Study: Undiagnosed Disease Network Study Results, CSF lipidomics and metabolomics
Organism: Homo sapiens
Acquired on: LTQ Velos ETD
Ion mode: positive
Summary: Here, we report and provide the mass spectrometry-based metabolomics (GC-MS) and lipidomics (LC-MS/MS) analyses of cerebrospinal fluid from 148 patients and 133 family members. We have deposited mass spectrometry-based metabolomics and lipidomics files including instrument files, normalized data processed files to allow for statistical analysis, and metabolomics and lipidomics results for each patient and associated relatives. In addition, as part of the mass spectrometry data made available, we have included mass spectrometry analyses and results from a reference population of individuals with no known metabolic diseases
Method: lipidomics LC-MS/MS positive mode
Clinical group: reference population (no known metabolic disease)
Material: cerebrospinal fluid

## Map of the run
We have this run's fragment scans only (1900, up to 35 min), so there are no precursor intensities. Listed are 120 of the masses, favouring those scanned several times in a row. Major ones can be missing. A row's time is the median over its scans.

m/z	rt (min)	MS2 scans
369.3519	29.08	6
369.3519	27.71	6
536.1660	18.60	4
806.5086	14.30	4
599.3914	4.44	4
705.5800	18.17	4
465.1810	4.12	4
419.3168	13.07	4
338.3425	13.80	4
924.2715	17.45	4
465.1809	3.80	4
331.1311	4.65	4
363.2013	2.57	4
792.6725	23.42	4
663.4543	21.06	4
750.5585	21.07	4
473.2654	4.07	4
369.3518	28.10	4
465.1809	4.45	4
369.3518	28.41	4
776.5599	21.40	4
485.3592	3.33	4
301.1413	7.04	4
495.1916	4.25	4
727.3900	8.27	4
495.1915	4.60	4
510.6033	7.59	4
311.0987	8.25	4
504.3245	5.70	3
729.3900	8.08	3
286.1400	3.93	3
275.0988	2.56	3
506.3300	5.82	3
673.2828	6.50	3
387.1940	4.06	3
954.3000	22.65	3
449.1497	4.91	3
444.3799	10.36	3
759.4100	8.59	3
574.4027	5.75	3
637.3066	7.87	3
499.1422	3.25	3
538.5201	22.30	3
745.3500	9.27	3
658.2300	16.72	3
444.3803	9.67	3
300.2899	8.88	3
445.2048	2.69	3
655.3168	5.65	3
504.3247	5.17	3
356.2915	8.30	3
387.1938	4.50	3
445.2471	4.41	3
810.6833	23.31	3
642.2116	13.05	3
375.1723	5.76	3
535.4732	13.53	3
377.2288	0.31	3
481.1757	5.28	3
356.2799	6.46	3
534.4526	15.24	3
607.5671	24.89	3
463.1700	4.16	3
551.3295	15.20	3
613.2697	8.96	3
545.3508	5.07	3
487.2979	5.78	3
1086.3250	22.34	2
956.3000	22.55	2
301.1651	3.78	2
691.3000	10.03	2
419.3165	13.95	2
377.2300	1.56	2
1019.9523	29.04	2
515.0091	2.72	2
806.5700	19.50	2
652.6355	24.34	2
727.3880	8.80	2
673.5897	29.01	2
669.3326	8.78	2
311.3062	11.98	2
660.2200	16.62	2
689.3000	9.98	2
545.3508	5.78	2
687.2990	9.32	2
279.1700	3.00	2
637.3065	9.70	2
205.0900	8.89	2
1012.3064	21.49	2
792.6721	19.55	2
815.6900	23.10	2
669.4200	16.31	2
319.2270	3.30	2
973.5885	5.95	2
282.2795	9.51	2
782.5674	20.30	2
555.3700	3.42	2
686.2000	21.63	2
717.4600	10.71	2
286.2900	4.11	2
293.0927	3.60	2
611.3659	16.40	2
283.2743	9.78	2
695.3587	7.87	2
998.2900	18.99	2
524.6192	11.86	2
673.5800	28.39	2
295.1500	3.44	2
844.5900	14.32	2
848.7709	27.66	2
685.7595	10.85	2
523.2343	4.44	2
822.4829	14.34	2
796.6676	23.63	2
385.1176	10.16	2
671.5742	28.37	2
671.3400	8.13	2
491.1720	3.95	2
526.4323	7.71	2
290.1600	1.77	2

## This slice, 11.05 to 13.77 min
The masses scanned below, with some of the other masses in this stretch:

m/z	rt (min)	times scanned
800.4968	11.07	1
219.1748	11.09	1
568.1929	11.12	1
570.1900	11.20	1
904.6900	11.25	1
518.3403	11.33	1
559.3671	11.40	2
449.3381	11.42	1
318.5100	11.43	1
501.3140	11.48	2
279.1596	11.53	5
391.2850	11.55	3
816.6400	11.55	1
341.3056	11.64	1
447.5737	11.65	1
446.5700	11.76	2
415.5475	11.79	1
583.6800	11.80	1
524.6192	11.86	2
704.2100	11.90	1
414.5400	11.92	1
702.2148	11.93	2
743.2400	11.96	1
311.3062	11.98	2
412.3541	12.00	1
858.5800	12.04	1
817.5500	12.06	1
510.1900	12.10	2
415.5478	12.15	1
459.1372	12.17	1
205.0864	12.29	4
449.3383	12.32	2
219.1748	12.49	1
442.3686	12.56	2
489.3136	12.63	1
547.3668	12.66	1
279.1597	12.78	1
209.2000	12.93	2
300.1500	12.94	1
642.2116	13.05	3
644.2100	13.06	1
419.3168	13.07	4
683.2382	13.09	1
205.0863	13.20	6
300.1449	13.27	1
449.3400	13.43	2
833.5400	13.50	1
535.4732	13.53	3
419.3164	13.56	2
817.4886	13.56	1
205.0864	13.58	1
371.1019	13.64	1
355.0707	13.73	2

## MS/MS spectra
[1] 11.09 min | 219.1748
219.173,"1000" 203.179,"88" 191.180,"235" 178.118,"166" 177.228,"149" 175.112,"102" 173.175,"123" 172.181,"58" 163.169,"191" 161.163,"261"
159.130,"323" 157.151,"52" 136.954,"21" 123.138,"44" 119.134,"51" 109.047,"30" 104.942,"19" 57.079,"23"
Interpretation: Precursor loses CO to 191.180. Fragments with one fitting formula: 172.181 C9H22N3+. No formula scored well. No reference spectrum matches.

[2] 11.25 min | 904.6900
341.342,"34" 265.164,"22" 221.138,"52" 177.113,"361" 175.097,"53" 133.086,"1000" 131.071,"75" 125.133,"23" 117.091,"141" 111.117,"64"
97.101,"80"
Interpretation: [M+NH4]+ of C46H94O15; a weak lead is CCCCCCCCCCCCCCCCCCOCCOCCOCCOCCOCCOCCOCCOCCOCCOCCOCCOCCOCCOCCO or something close to it. Estimated probability 0.60.
Annotated peaks:
  97.101: C7H13+
  111.117: C8H15+
  117.091: C6H13O2+
  131.071: C6H11O3+
  133.086: C6H13O3+
  175.097: C8H15O4+
  177.113: C8H17O4+
  221.138: C10H21O5+

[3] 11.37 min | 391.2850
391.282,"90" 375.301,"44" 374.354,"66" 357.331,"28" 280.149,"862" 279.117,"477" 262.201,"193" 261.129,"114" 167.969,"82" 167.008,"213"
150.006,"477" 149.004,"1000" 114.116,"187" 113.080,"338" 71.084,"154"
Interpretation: Ion formula probably C24H39O4+. A better scan would help confirm this. Some main peaks are unassigned, so the spectrum may be mixed.

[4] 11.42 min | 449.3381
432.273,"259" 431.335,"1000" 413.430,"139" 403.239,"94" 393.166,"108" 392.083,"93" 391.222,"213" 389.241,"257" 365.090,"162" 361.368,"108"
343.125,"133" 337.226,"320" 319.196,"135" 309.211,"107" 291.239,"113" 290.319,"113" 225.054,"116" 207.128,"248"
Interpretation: Ion formula probably C26H45N2O4+. A better scan would help confirm this. Some main peaks are unassigned, so the spectrum may be mixed.

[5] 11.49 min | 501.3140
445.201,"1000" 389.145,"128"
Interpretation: Ion formula probably C30H46O4P+. A better scan would help confirm this. Some main peaks are unassigned, so the spectrum may be mixed.

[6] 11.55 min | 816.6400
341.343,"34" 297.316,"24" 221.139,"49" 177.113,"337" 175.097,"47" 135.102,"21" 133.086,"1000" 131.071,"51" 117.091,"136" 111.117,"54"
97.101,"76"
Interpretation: Ion C42H90NO13+, likely [M+NH4]+ of C42H86O13; structure open. Estimated probability 0.93. Likely class: Organooxygen compounds.
Ranked candidates for C42H86O13 [M+NH4]+:
  CCCCCCCCCCCCCCCCCCOCCOCCOCCOCCOCCOCCOCCOCCOCCOCCOCCOCCO (0.49)
  none of these (0.51)
Annotated peaks:
  97.101: C7H13+
  111.117: C8H15+
  117.091: C6H13O2+
  131.071: C6H11O3+
  133.086: C6H13O3+
  175.097: C8H15O4+
  177.113: C8H17O4+
  221.139: C10H21O5+

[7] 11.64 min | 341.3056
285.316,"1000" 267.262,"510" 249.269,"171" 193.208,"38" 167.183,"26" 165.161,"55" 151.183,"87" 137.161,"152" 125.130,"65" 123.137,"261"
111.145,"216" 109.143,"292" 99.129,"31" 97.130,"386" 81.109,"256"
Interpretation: Composition C21H41O3+; not identified further.

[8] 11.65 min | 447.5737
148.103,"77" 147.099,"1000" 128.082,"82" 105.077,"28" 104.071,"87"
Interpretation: Fragments with one fitting formula: 128.082 C5H10N3O+, 104.071 C4H10NO2+. No formula scored well. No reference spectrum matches.

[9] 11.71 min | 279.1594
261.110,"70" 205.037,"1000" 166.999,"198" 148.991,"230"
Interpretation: Ion formula probably C16H23O4+. Some main peaks are unassigned, so the spectrum may be mixed.

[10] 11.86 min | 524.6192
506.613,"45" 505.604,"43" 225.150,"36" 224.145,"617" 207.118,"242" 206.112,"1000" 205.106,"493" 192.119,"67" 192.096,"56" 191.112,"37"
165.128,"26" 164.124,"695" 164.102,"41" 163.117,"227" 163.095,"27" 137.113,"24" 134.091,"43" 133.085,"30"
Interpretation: Reads as inorganic or metal-containing ion. A better scan would help confirm this. Estimated probability 0.78.

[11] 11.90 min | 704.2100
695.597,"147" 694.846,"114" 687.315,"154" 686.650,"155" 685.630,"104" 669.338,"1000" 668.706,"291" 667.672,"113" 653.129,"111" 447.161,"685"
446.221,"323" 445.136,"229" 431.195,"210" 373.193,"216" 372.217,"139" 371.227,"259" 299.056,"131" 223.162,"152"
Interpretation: Reads as siloxane background ion. A better scan would help confirm this. Estimated probability 0.85.

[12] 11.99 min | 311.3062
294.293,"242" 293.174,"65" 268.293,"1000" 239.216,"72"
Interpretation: Ion formula probably C19H39N2O+. A better scan would help confirm this. Some main peaks are unassigned, so the spectrum may be mixed.

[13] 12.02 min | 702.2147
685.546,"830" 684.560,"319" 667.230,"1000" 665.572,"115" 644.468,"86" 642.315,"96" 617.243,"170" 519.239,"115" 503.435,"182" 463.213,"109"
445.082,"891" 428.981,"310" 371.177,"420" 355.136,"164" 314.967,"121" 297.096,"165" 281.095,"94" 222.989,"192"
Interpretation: Reads as siloxane background ion. A better scan would help confirm this. Estimated probability 0.93.

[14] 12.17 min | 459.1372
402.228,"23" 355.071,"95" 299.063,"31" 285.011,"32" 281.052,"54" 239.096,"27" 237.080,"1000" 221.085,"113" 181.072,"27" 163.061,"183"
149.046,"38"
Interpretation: Candidate ion formulas, none certain: C18H27N4O6S2+, score 0.13. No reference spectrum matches.

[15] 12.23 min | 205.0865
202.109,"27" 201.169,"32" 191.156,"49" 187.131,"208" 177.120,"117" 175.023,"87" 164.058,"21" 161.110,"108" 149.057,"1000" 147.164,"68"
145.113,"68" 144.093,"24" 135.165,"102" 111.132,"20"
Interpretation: Ion formula probably C12H13O3+. A better scan would help confirm this. Some main peaks are unassigned, so the spectrum may be mixed.

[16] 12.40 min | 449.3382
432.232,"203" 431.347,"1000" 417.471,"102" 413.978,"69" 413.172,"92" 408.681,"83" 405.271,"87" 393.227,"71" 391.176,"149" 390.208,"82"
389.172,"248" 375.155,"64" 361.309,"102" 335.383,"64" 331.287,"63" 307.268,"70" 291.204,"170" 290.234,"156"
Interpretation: Ion formula probably C26H45N2O4+. A better scan would help confirm this.

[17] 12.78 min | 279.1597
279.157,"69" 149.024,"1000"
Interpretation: Ion C16H23O4+, likely [M+H]+ of C16H22O4; structure open. Estimated probability 0.90. Likely class: Benzene and substituted derivatives.
Ranked candidates for C16H22O4 [M+H]+:
  Dibutyl phthalate, CCCCOC(=O)c1ccccc1C(=O)OCCCC (0.34)
  Diisobutyl phthalate, CC(C)COC(=O)c1ccccc1C(=O)OCC(C)C (0.06)
  Octyl hydrogen phthalate, CCCCCCCCOC(=O)c1ccccc1C(=O)O (0.05)
  none of these (0.55)
Annotated peaks:
  149.024: C8H5O3+
  279.157: C16H23O4+ precursor

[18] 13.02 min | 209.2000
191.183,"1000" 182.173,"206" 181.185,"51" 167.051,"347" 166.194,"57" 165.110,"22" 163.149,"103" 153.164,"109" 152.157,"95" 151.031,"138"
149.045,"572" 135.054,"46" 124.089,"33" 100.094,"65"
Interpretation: Fragments with one fitting formula: 163.149 C12H19+, 153.164 C11H21+. No formula scored well. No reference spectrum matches.

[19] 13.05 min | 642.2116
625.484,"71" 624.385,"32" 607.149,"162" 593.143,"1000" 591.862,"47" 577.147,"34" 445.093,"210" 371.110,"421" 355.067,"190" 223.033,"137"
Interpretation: Reads as siloxane background ion. A better scan would help confirm this. Estimated probability 0.93.

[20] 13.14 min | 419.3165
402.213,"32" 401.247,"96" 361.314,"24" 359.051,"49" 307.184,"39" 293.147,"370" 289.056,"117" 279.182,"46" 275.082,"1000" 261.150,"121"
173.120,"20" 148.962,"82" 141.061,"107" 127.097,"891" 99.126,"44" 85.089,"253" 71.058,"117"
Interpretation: Composition C26H43O4+; not identified further. A better scan would help confirm this. Some main peaks are unassigned, so the spectrum may be mixed.

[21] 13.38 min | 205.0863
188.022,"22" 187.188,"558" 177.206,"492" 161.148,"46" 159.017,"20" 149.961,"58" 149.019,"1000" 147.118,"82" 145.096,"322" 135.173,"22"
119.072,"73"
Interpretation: Ion formula probably C12H13O3+. A better scan would help confirm this. Some main peaks are unassigned, so the spectrum may be mixed.

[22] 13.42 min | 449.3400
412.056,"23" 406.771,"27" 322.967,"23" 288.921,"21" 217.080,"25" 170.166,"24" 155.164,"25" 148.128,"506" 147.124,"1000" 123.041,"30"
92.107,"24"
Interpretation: Ion formula probably C26H45N2O4+. A better scan would help confirm this.

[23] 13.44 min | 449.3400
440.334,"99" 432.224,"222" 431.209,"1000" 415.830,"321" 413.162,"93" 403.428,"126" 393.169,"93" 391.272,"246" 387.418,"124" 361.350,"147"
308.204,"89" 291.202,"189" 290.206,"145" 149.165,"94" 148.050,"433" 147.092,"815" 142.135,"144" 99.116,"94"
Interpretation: Ion formula probably C26H45N2O4+. A better scan would help confirm this.

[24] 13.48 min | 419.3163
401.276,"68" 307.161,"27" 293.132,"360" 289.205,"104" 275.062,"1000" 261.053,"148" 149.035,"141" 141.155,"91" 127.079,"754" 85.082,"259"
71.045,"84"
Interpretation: Composition C26H43O4+; not identified further. A better scan would help confirm this. Some main peaks are unassigned, so the spectrum may be mixed.

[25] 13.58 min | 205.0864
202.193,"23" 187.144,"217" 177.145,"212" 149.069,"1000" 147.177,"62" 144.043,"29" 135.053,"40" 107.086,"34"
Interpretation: Ion formula probably C12H13O3+. A better scan would help confirm this. Some main peaks are unassigned, so the spectrum may be mixed.

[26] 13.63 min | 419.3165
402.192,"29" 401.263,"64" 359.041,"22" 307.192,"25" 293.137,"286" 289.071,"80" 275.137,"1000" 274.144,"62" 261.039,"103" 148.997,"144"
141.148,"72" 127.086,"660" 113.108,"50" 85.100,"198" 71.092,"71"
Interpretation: Ion formula probably C26H43O4+. A better scan would help confirm this. Some main peaks are unassigned, so the spectrum may be mixed.

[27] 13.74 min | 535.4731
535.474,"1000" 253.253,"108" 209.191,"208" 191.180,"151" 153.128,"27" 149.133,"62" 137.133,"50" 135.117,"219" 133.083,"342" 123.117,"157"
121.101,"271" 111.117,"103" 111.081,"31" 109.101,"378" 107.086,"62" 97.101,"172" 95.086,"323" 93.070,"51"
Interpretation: Ion formula probably C34H63O4+.
Annotated peaks:
  93.070: C7H9+
  95.086: C7H11+
  97.101: C7H13+
  107.086: C8H11+
  109.101: C8H13+
  111.081: C7H11O+
  111.117: C8H15+
  121.101: C9H13+
  123.117: C9H15+
  135.117: C10H15+
  137.133: C10H17+
  149.133: C11H17+
  153.128: C10H17O+
  191.180: C14H23+
  209.191: C14H25O+
  253.253: C17H33O+
  535.474: C34H63O4+ precursor

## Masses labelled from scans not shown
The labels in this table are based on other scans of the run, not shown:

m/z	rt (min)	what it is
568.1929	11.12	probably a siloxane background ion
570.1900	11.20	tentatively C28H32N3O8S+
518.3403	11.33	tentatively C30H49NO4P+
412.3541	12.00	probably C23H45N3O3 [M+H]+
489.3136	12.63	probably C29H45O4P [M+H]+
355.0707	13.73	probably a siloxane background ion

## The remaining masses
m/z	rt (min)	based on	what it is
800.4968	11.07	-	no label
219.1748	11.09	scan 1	no label
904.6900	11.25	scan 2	tentatively CCCCCCCCCCCCCCCCCCOCCOCCOCCOCCOCCOCCOCCOCCOCCOCCOCCOCCOCCOCCO or an isomer, C46H94O15 [M+NH4]+, usually a lab contaminant
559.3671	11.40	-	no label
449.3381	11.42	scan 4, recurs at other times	tentatively C26H45N2O4+ (the spectrum may be mixed) (perhaps background, or a peak's tail)
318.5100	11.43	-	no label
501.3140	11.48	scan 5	tentatively C30H46O4P+ (the spectrum may be mixed)
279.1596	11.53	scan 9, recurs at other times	tentatively C16H23O4+ (the spectrum may be mixed) (perhaps background, or a peak's tail)
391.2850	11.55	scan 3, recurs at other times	tentatively C24H39O4+ (the spectrum may be mixed) (perhaps background, or a peak's tail)
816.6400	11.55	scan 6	probably C42H86O13 [M+NH4]+
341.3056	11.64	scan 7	probably C21H41O3+
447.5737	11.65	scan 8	no label
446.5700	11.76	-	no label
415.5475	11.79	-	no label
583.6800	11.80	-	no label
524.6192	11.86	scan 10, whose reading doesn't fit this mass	no label
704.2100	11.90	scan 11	probably a siloxane background ion
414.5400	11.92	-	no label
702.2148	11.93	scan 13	probably a siloxane background ion
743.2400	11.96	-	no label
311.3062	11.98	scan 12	tentatively C19H39N2O+ (the spectrum may be mixed)
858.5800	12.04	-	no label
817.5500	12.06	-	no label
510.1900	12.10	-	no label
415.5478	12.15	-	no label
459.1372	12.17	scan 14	no label
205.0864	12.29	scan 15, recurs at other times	tentatively C12H13O3+ (the spectrum may be mixed) (perhaps background, or a peak's tail)
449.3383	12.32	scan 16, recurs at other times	tentatively C26H45N2O4+ (perhaps background, or a peak's tail)
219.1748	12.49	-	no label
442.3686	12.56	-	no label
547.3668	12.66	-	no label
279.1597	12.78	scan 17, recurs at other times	probably C16H22O4 [M+H]+ (perhaps background, or a peak's tail)
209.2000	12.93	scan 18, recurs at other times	no label (perhaps background, or a peak's tail)
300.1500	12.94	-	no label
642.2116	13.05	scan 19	probably a siloxane background ion
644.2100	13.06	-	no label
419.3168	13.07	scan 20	probably C26H43O4+ (the spectrum may be mixed)
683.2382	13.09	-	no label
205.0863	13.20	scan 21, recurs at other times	tentatively C12H13O3+ (the spectrum may be mixed) (perhaps background, or a peak's tail)
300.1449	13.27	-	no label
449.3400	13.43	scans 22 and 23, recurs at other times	tentatively C26H45N2O4+ (perhaps background, or a peak's tail)
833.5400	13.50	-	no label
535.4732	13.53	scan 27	tentatively C34H63O4+
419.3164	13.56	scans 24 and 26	probably C26H43O4+ (the spectrum may be mixed)
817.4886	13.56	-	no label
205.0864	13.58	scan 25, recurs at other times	tentatively C12H13O3+ (the spectrum may be mixed) (perhaps background, or a peak's tail)
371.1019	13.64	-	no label